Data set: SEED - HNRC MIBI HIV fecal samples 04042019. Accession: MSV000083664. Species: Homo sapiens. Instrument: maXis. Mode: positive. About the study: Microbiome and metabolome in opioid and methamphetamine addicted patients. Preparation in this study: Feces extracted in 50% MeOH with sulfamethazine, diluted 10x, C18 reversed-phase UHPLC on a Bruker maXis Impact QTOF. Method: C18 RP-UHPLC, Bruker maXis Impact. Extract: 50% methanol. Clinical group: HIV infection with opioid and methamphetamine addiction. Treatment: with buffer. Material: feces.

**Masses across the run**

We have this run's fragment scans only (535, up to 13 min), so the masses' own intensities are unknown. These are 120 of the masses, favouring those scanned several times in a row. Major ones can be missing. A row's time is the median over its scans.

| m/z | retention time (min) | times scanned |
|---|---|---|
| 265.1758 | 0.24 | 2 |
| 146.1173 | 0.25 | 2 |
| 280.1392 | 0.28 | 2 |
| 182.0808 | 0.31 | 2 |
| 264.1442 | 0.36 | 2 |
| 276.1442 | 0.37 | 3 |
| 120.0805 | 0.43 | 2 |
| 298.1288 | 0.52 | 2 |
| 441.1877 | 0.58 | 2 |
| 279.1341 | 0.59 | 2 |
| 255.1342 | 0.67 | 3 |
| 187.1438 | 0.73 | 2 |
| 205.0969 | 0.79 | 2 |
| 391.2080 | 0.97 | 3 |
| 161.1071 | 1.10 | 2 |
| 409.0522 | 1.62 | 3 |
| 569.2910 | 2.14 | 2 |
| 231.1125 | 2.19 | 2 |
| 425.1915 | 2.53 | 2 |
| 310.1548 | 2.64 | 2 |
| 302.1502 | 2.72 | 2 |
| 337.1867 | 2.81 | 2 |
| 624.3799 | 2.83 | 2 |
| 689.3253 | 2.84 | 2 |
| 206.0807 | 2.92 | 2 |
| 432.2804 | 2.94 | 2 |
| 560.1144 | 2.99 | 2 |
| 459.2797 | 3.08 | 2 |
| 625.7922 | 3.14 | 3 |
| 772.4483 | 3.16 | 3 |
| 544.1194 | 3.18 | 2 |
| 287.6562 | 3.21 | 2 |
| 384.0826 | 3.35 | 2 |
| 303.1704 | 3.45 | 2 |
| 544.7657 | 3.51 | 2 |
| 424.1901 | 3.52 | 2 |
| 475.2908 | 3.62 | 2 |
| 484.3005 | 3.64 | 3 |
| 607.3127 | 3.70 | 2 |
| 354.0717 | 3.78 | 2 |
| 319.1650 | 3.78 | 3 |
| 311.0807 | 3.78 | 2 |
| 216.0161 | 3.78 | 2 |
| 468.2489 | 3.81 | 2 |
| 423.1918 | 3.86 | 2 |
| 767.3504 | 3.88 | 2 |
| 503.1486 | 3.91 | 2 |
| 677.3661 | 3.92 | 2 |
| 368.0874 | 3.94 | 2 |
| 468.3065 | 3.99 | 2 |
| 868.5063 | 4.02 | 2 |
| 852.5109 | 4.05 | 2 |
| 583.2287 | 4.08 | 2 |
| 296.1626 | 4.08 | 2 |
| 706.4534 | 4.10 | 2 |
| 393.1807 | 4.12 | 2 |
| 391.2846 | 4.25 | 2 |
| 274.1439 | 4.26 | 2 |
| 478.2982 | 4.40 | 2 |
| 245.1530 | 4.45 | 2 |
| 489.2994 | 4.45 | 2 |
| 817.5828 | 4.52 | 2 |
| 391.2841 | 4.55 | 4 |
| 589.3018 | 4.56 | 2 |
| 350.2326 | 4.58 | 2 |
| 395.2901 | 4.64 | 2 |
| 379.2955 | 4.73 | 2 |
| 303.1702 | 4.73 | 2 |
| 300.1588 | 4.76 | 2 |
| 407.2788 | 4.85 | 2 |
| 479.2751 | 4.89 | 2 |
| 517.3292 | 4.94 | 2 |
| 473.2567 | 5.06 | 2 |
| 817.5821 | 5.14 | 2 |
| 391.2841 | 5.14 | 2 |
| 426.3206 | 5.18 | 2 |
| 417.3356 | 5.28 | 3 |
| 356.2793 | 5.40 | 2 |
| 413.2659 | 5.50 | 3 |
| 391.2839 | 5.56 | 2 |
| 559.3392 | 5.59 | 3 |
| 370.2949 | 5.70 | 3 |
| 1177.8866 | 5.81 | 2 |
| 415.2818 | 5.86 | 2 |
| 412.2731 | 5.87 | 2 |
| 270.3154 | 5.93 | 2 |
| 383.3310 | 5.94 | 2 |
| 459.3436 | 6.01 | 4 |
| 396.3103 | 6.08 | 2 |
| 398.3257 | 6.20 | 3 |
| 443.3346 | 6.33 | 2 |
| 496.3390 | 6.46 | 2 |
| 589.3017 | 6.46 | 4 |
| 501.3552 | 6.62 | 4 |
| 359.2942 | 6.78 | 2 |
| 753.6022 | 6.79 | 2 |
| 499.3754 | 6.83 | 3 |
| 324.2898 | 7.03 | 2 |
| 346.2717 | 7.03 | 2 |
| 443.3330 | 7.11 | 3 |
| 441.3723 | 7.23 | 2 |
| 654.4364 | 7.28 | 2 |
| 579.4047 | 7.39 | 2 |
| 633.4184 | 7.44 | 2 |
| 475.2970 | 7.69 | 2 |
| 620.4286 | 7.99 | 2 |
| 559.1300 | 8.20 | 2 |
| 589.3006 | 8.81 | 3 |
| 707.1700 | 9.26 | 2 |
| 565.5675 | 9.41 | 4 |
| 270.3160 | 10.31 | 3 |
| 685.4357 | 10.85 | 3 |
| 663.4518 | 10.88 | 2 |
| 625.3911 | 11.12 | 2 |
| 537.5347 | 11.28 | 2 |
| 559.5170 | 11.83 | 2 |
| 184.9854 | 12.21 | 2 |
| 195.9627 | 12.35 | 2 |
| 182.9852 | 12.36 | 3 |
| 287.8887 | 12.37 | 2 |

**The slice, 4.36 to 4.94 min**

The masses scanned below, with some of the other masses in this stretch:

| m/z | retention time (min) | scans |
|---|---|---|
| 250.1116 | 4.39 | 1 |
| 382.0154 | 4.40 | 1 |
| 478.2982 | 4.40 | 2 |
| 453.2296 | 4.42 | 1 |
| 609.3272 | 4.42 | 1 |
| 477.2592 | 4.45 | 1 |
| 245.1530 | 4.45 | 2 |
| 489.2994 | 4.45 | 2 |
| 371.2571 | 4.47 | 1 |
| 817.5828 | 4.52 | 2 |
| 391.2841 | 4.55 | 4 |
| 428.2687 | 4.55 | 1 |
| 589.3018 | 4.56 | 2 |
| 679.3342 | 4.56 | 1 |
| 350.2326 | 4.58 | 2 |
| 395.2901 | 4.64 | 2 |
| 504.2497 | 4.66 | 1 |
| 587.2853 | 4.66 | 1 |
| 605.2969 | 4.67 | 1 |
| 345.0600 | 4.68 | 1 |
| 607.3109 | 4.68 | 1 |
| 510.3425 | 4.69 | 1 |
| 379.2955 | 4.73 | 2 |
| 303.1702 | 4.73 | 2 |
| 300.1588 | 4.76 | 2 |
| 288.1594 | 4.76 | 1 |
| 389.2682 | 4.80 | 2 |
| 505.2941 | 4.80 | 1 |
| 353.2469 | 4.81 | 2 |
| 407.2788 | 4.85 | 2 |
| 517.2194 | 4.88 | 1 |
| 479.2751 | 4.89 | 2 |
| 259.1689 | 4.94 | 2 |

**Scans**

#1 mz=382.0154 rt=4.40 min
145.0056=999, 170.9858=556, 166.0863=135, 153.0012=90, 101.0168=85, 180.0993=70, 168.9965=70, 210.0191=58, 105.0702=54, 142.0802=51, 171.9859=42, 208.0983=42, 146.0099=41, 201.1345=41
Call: Likely 5'-Carboxy meloxicam, CN1C(C(=O)Nc2ncc(C(=O)O)s2)=C(O)c2ccccc2S1(=O)=O (C14H11N3O6S2, [M+H]+). Estimated probability 0.76. Likely class: Benzothiazines.
Chance of each structure for C14H11N3O6S2 [M+H]+: 0.76 5'-Carboxy meloxicam, CN1C(C(=O)Nc2ncc(C(=O)O)s2)=C(O)c2ccccc2S1(=O)=O | 0.24 something else
Peak formulas, by exact mass: 170.9858 C5H3N2O3S+ | 145.0056 C4H5N2O2S+ | 105.0702 C8H9+ | 101.0168 C3H5N2S+

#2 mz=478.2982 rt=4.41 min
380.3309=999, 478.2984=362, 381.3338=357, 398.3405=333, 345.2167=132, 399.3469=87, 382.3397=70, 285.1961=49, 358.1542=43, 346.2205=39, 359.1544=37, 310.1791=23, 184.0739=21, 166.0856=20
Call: Best ion formula, uncertain: C27H44NO4S+. Estimated probability 0.63. Likely class: Steroids and steroid derivatives.
Peak formulas, by exact mass: 478.2984 precursor | 398.3405 C27H44NO+ loss of SO3 | 380.3309 C27H42N+ loss of H2O4S

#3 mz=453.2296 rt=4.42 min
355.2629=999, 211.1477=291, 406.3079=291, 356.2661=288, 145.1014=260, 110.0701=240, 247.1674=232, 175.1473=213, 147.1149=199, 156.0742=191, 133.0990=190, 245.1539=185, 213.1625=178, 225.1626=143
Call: Ion formula C24H37O6S+; adduct and structure open. Estimated probability 0.91. Likely class: Steroids and steroid derivatives.
Chance of each structure for C24H40O8S [M+H-2H2O]+: 0.16 Cholic acid 3-sulfate, CC(CCC(=O)O)C1CCC2C3C(O)CC4CC(OS(=O)(=O)O)CCC4(C)C3CC(O)C12C | 0.84 something else
Peak formulas, by exact mass: 355.2629 C24H35O2+ loss of H2O4S | 245.1539 C16H21O2+ | 225.1626 C17H21+ | 213.1625 C16H21+ | 211.1477 C16H19+ | 175.1473 C13H19+ | 145.1014 C11H13+

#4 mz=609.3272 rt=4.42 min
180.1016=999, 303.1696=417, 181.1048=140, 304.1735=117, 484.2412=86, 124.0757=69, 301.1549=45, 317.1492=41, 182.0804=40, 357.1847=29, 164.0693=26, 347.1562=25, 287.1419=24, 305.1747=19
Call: Ion C33H45N4O7+, likely [M+H]+ of C33H44N4O7; structure open. Estimated probability 0.86. Likely class: Tetrapyrroles and derivatives.
Peak formulas, by exact mass: 484.2412 C26H34N3O6+ loss of C7H11NO | 317.1492 C17H21N2O4+ | 303.1696 C17H23N2O3+ | 301.1549 C17H21N2O3+ | 180.1016 C10H14NO2+ | 124.0757 C7H10NO+

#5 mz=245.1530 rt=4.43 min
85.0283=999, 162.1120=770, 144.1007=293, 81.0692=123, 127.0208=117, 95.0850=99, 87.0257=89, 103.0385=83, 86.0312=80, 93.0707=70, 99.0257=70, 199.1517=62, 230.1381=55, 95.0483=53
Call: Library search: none. Formula: undetermined. Small ions: 95.0850 C7H11+, 85.0283 C4H5O2+, 81.0692 C6H9+.

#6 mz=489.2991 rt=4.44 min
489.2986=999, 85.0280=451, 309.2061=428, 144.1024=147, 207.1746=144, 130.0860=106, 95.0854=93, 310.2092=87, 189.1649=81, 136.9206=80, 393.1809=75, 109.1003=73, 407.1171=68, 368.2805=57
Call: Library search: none. Formula: undetermined. Small ions: 130.0860 C6H12NO2+, 109.1003 C8H13+, 95.0854 C7H11+, 85.0280 C4H5O2+.

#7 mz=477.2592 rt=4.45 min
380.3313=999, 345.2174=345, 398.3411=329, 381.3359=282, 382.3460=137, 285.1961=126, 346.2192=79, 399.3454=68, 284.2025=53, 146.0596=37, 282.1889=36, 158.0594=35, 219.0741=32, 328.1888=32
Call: Best ion formula, uncertain: C25H37N2O7+. This scan alone may not settle the call. Much of the strong signal is not assigned to this ion.

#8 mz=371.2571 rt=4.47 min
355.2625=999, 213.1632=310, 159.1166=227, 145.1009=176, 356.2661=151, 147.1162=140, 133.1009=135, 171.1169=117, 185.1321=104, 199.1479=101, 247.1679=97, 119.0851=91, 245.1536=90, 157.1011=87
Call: Ion formula C24H35O3+; adduct and structure open. Estimated probability 1.00. Likely class: Steroids and steroid derivatives.
Peak formulas, by exact mass: 247.1679 C16H23O2+ loss of C8H12O | 245.1536 C16H21O2+ loss of C8H14O | 213.1632 C16H21+ loss of C8H14O3 | 199.1479 C15H19+ loss of C9H16O3 | 185.1321 C14H17+ loss of C10H18O3 | 171.1169 C13H15+ | 159.1166 C12H15+ | 157.1011 C12H13+ | 147.1162 C11H15+ | 145.1009 C11H13+ | 133.1009 C10H13+ | 119.0851 C9H11+

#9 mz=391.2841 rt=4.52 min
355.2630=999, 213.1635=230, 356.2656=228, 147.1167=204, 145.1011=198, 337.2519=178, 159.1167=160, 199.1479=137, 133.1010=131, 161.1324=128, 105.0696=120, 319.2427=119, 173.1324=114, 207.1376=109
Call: cholic acid, C24H40O5, [M+H-H2O]+, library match (level 2). SMILES CC(CCC(=O)O)C1CCC2C3C(O)CC4CC(O)CCC4(C)C3CC(O)C12C Alternative with the same formula: 3a,4b,7a-trihydroxy-5b-cholanoic acid (CC(CCC(=O)O)C1CCC2C3C(O)CC4C(O)C(O)CCC4(C)C3CCC12C). Belongs to Steroids and steroid derivatives.
Peak formulas, by exact mass: 355.2630 C24H35O2+ loss of 2 H2O | 337.2519 C24H33O+ loss of 3 H2O | 213.1635 C16H21+ loss of C8H18O4 | 207.1376 C13H19O2+ loss of C11H20O2 | 199.1479 C15H19+ loss of C9H20O4 | 173.1324 C13H17+ | 161.1324 C12H17+ | 159.1167 C12H15+ | 147.1167 C11H15+ | 145.1011 C11H13+ | 133.1010 C10H13+ | 105.0696 C8H9+

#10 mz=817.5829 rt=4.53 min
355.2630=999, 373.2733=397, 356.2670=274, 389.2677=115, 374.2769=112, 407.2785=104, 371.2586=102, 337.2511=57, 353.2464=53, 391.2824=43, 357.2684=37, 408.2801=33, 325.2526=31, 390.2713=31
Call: Comes out with scan 9, and the two masses fit one molecule, C24H40O5, as [M+H-H2O]+ there and [2M+H]+ here. That would make the ion C48H81O10+.
Peak formulas, by exact mass: 407.2785 C24H39O5+ | 391.2824 C24H39O4+ | 389.2677 C24H37O4+ | 373.2733 C24H37O3+ | 355.2630 C24H35O2+ | 353.2464 C24H33O2+ | 337.2511 C24H33O+

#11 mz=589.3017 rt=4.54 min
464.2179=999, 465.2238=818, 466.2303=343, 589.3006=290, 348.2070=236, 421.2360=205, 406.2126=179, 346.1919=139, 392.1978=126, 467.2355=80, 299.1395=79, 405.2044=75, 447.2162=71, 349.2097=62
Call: Ion C33H41N4O6+, likely [M+H]+ of C33H40N4O6; structure open. Estimated probability 0.87. Likely class: Tetrapyrroles and derivatives.
Chance of each structure for C33H40N4O6 [M+H]+: 0.13 CC=C1C(=CC2=NC(=Cc3[nH]c(CC4NC(=O)C(CC)=C4C)c(C)c3CCC(=O)O)C(CCC(=O)O)=C2C)NC(=O)C1C (in silico) | 0.87 something else
Peak formulas, by exact mass: 589.3006 precursor | 465.2238 C26H31N3O5+• | 447.2162 C28H31O5+ loss of C5H10N4O | 405.2044 C26H29O4+ loss of C7H12N4O2 | 348.2070 C22H26N3O+ | 346.1919 C24H26O2+•

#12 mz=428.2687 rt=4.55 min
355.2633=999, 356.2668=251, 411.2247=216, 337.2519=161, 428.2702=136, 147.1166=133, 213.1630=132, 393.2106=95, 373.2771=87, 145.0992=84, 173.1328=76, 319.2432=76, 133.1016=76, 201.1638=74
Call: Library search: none. Formula: undetermined. Small ions: 147.1166 C11H15+.

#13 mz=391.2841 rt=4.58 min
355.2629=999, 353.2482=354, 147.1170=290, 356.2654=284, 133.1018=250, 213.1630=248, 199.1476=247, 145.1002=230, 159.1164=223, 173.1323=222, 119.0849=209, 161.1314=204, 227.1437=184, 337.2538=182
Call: Tentatively cholic acid, CC(CCC(=O)O)C1CCC2C3C(O)CC4CC(O)CCC4(C)C3CC(O)C12C or a related isomer (C24H40O5, [M+H-H2O]+). Estimated probability 0.57. Likely class: Steroids and steroid derivatives.
Peak formulas, by exact mass: 355.2629 C24H35O2+ loss of 2 H2O | 213.1630 C16H21+ loss of C8H18O4 | 199.1476 C15H19+ loss of C9H20O4 | 173.1323 C13H17+ | 161.1314 C12H17+ | 159.1164 C12H15+ | 147.1170 C11H15+ | 145.1002 C11H13+ | 133.1018 C10H13+ | 119.0849 C9H11+

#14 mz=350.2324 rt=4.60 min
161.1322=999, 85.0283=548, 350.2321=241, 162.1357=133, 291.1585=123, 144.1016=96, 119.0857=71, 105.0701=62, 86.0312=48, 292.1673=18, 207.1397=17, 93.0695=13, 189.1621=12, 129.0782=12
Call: Ion formula C20H32NO4+; adduct and structure open. Estimated probability 1.00.
Peak formulas, by exact mass: 350.2321 precursor | 291.1585 C17H23O4+ loss of C3H9N | 161.1322 C12H17+ loss of C8H15NO4 | 144.1016 C7H14NO2+ | 119.0857 C9H11+ | 105.0701 C8H9+ | 85.0283 C4H5O2+

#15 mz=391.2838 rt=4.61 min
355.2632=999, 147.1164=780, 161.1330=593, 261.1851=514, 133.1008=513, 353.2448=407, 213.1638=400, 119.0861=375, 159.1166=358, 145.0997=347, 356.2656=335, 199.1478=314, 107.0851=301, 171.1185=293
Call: Ion C24H39O4+, likely [M+H]+ of C24H38O4; structure open. Estimated probability 0.76. Likely class: Steroids and steroid derivatives.
Chance of each structure: 0.16 CC(CCC(=O)O)C1CCC2C3CC(=O)C4CC(O)CCC4(C)C3CCC12C as [M+H]+ | 0.06 3beta,7beta-Dihydroxychol-5-en-24-oic Acid, CC(CCC(=O)O)C1CCC2C3C(O)C=C4CC(O)CCC4(C)C3CCC12C as [M+H]+ | 0.04 Muricholic acid, CC(CCC(=O)O)C1CCC2C3C(O)C(O)C4CC(O)CCC4(C)C3CCC12C as [M+H-H2O]+ | 0.04 12alpha-hydroxy-3-oxo-5beta-cholan-24-oate, CC(CCC(=O)O)C1CCC2C3CCC4CC(=O)CCC4(C)C3CC(O)C12C as [M+H]+ | 0.70 something else
Peak formulas, by exact mass: 355.2632 C24H35O2+ loss of 2 H2O | 261.1851 C17H25O2+ loss of C7H14O2 | 213.1638 C16H21+ loss of C8H18O4 | 199.1478 C15H19+ loss of C9H20O4 | 161.1330 C12H17+ | 159.1166 C12H15+ | 147.1164 C11H15+ | 133.1008 C10H13+ | 119.0861 C9H11+ | 107.0851 C8H11+

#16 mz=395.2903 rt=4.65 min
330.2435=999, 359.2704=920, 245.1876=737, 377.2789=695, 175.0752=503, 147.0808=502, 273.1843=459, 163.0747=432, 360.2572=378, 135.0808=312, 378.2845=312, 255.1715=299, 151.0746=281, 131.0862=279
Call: Best ion formula, uncertain: C22H39N2O4+. This scan alone may not settle the call.

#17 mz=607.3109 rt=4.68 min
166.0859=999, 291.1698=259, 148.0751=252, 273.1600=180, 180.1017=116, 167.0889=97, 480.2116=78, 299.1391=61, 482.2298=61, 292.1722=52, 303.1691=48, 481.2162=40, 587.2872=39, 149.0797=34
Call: Ion C33H43N4O7+, likely [M+H]+ of C33H42N4O7; structure open. Estimated probability 0.72. Likely class: Tetrapyrroles and derivatives.
Peak formulas, by exact mass: 482.2298 C31H32NO4+ | 480.2116 C26H30N3O6+ loss of C7H13NO | 303.1691 C17H23N2O3+ | 299.1391 C17H19N2O3+ | 291.1698 C16H23N2O3+ | 273.1600 C16H21N2O2+ | 180.1017 C10H14NO2+ | 166.0859 C9H12NO2+ | 148.0751 C9H10NO+

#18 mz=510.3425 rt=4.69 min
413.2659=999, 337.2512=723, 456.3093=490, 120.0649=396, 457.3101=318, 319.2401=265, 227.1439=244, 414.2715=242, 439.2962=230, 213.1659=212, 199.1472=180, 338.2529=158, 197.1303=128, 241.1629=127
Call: Ion formula C28H48NO7+; adduct and structure open. This scan alone may not settle the call.

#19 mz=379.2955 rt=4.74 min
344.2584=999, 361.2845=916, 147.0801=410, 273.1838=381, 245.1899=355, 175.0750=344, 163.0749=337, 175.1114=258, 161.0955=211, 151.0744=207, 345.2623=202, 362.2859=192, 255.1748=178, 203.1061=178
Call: Ion C22H39N2O3+, likely [M+H]+ of C22H38N2O3; structure open. Estimated probability 0.77.
Peak formulas, by exact mass: 361.2845 C22H37N2O2+ loss of H2O | 344.2584 C22H34NO2+ loss of H2O + NH3 | 245.1899 C17H25O+ loss of C5H14N2O2 | 203.1061 C13H15O2+ | 175.1114 C12H15O+ | 175.0750 C11H11O2+ | 163.0749 C10H11O2+ | 161.0955 C11H13O+ | 151.0744 C9H11O2+ | 147.0801 C10H11O+

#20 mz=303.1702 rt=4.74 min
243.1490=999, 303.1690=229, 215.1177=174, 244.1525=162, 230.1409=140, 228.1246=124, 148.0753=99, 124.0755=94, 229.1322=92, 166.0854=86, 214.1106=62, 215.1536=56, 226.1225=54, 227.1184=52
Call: Tentatively CCC1=C(C)C(=O)NC1=Cc1[nH]c(C)c(CCC(=O)O)c1C or a related isomer (C17H22N2O3, [M+H]+). Estimated probability 0.52. Likely class: Tetrapyrroles and derivatives.
Chance of each structure for C17H22N2O3 [M+H]+: 0.10 CCC1=C(C)C(=O)NC1=Cc1[nH]c(C)c(CCC(=O)O)c1C | 0.04 CCC1=C(CC)C(=Cc2[nH]cc(CCC(=O)O)c2C)NC1=O | 0.03 CCC1=C(C)C(=O)NC1=Cc1cc(C)c(CCCC(=O)O)[nH]1 | 0.83 something else
Peak formulas, by exact mass: 303.1690 precursor | 243.1490 C15H19N2O+ loss of C2H4O2 | 230.1409 C14H18N2O+• | 229.1322 C14H17N2O+ loss of C3H6O2 | 228.1246 C14H16N2O+• | 226.1225 C15H16NO+ loss of C2H7NO2 | 215.1536 C14H19N2+ loss of C3H4O3 | 215.1177 C13H15N2O+ loss of C4H8O2 | 166.0854 C9H12NO2+ loss of C8H11NO | 148.0753 C9H10NO+ loss of C8H13NO2 | 124.0755 C7H10NO+ loss of C10H13NO2

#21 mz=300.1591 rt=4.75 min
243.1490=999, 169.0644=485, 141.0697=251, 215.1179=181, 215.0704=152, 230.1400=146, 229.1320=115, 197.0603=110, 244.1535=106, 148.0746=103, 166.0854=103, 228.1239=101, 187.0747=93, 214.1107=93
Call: Best ion formula, uncertain: C18H22NO3+. Much of the strong signal is not assigned to this ion.

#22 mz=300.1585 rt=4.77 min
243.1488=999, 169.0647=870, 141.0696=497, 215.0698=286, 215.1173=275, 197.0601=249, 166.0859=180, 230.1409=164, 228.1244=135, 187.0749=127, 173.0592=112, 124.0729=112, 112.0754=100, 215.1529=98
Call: Best ion formula, uncertain: C18H22NO3+. Estimated probability 0.69.
Peak formulas, by exact mass: 215.0698 C13H11O3+ loss of C5H11N | 197.0601 C13H9O2+ loss of C5H13NO | 187.0749 C12H11O2+ loss of C6H11NO | 173.0592 C11H9O2+ loss of C7H13NO | 169.0647 C12H9O+ loss of C6H13NO2 | 166.0859 C9H12NO2+ loss of C9H10O | 141.0696 C11H9+ loss of C7H13NO3 | 112.0754 C6H10NO+ loss of C12H12O2

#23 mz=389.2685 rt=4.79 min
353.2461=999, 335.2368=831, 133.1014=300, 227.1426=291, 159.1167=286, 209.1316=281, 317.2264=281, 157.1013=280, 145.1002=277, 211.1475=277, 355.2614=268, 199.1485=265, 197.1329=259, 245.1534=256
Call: Ion formula C24H37O4+; adduct and structure open. Estimated probability 1.00. Likely class: Steroids and steroid derivatives.
Chance of each structure: 0.15 3-Dehydrocholic acid, CC(CCC(=O)O)C1CCC2C3C(O)CC4CC(=O)CCC4(C)C3CC(O)C12C as [M+H-H2O]+ | 0.07 3,12-Diketocholanic acid, CC(CCC(=O)O)C1CCC2C3CCC4CC(=O)CCC4(C)C3CC(=O)C12C as [M+H]+ | 0.05 CC(CCC(=O)O)C1CCC2C3C(O)CC4(O)CC(O)CCC4(C)C3CC(O)C12C as [M+H-2H2O]+ | 0.04 CC(CCC(=O)O)C1CCC2C3C(O)C(O)C4CC(O)CCC4(C)C3CC(O)C12C as [M+H-2H2O]+ | 0.04 1beta-Hydroxycholic acid, CC(CCC(=O)O)C1CCC2C3C(O)CC4CC(O)CC(O)C4(C)C3CC(O)C12C as [M+H-2H2O]+ | 0.65 something else
Peak formulas, by exact mass: 353.2461 C24H33O2+ loss of 2 H2O | 335.2368 C24H31O+ loss of 3 H2O | 317.2264 C24H29+ | 245.1534 C16H21O2+ loss of C8H16O2 | 227.1426 C16H19O+ loss of C8H18O3 | 211.1475 C16H19+ loss of C8H18O4 | 209.1316 C16H17+ | 199.1485 C15H19+ loss of C9H18O4 | 197.1329 C15H17+ loss of C9H20O4 | 159.1167 C12H15+ | 157.1013 C12H13+ | 145.1002 C11H13+ | 133.1014 C10H13+

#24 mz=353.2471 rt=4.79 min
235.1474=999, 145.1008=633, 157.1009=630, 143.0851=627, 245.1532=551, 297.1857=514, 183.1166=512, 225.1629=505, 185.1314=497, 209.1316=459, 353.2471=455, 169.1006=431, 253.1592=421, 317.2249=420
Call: Ion formula C24H33O2+; adduct and structure open. Estimated probability 1.00. Likely class: Steroids and steroid derivatives.
Peak formulas, by exact mass: 353.2471 precursor | 317.2249 C24H29+ loss of 2 H2O | 245.1532 C16H21O2+ loss of C8H12 | 235.1474 C18H19+ loss of C6H14O2 | 225.1629 C17H21+ loss of C7H12O2 | 209.1316 C16H17+ loss of C8H16O2 | 185.1314 C14H17+ loss of C10H16O2 | 183.1166 C14H15+ loss of C10H18O2 | 169.1006 C13H13+ loss of C11H20O2 | 157.1009 C12H13+ loss of C12H20O2 | 145.1008 C11H13+ | 143.0851 C11H11+

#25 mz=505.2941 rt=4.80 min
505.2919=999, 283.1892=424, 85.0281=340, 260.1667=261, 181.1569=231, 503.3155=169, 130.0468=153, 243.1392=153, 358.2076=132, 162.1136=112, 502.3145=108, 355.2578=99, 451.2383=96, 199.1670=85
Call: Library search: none. Formula: undetermined. Small ions: 85.0281 C4H5O2+.

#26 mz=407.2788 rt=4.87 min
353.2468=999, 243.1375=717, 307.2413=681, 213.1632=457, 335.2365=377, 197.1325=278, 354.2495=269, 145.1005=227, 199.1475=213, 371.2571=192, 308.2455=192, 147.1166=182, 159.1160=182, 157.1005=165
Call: Neutral formula C24H38O5 ([M+H]+); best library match 3-alpha-7-beta-12-keto, SMILES CC(CCC(=O)O)C1CCC2C3C(O)CC4CC(O)CCC4(C)C3CC(=O)C12C. Class: Lipids and lipid-like molecules > Steroids and steroid derivatives.
Peak formulas, by exact mass: 371.2571 C24H35O3+ loss of 2 H2O | 353.2468 C24H33O2+ loss of 3 H2O | 335.2365 C24H31O+ | 307.2413 C23H31+ | 213.1632 C16H21+ loss of C8H18O5 | 199.1475 C15H19+ | 197.1325 C15H17+ | 159.1160 C12H15+ | 157.1005 C12H13+ | 147.1166 C11H15+ | 145.1005 C11H13+

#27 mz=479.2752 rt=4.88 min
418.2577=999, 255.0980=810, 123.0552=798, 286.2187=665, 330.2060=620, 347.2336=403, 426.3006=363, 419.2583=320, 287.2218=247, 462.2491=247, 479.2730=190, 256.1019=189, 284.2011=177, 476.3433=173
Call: Best ion formula, uncertain: C25H39N2O7+.

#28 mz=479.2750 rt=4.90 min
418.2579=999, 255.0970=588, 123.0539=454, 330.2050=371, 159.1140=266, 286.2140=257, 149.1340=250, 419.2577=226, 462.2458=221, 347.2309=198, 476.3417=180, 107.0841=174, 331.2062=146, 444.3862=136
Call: Best ion formula, uncertain: C25H39N2O7+. This scan alone may not settle the call.

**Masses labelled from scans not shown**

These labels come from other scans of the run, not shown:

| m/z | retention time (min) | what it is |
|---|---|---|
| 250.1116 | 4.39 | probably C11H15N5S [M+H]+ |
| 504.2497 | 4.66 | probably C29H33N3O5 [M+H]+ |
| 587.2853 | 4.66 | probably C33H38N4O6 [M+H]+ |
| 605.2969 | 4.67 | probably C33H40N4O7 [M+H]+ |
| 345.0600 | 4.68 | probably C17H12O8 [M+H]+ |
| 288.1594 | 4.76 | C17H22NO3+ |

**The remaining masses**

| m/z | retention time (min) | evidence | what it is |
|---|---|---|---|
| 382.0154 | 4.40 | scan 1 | likely 5'-Carboxy meloxicam, C14H11N3O6S2 [M+H]+ |
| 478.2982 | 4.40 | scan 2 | tentatively C27H44NO4S+ |
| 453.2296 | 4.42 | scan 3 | C24H37O6S+ |
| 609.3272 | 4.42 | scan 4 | probably C33H44N4O7 [M+H]+ |
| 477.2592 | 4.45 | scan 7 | tentatively C25H37N2O7+ (the spectrum may be mixed) |
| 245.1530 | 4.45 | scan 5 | unassigned |
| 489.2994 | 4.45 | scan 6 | unassigned |
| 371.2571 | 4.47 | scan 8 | C24H35O3+ |
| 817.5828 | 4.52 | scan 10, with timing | probably [2M+H]+ of the molecule that gives 391.2841 (putatively cholic acid or an isomer) |
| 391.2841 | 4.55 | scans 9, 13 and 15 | putatively cholic acid or an isomer, C24H40O5 [M+H-H2O]+ |
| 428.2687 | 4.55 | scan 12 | unassigned |
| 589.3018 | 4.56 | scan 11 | probably C33H40N4O6 [M+H]+ |
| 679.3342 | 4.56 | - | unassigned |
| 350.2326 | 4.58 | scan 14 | C20H32NO4+ |
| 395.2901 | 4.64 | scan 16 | tentatively C22H39N2O4+ |
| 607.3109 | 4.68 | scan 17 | probably C33H42N4O7 [M+H]+ |
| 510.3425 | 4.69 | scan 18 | probably C28H48NO7+ |
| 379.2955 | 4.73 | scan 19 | probably C22H38N2O3 [M+H]+ |
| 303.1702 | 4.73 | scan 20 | tentatively CCC1=C(C)C(=O)NC1=Cc1[nH]c(C)c(CCC(=O)O)c1C or an isomer, C17H22N2O3 [M+H]+ |
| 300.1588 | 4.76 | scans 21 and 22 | tentatively C18H22NO3+ (the spectrum may be mixed) |
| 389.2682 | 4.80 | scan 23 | C24H37O4+ |
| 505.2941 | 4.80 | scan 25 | unassigned |
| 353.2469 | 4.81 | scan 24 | C24H33O2+ |
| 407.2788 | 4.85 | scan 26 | putatively 3-alpha-7-beta-12-keto, C24H38O5 [M+H]+ |
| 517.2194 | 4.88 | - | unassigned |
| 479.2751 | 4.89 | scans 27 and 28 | tentatively C25H39N2O7+ |
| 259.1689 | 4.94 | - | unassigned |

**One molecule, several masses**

- At 4.55 min, 2 masses probably come from one molecule, putatively cholic acid or an isomer (C24H40O5): 391.2841 [M+H-H2O]+ and 817.5828 [2M+H]+.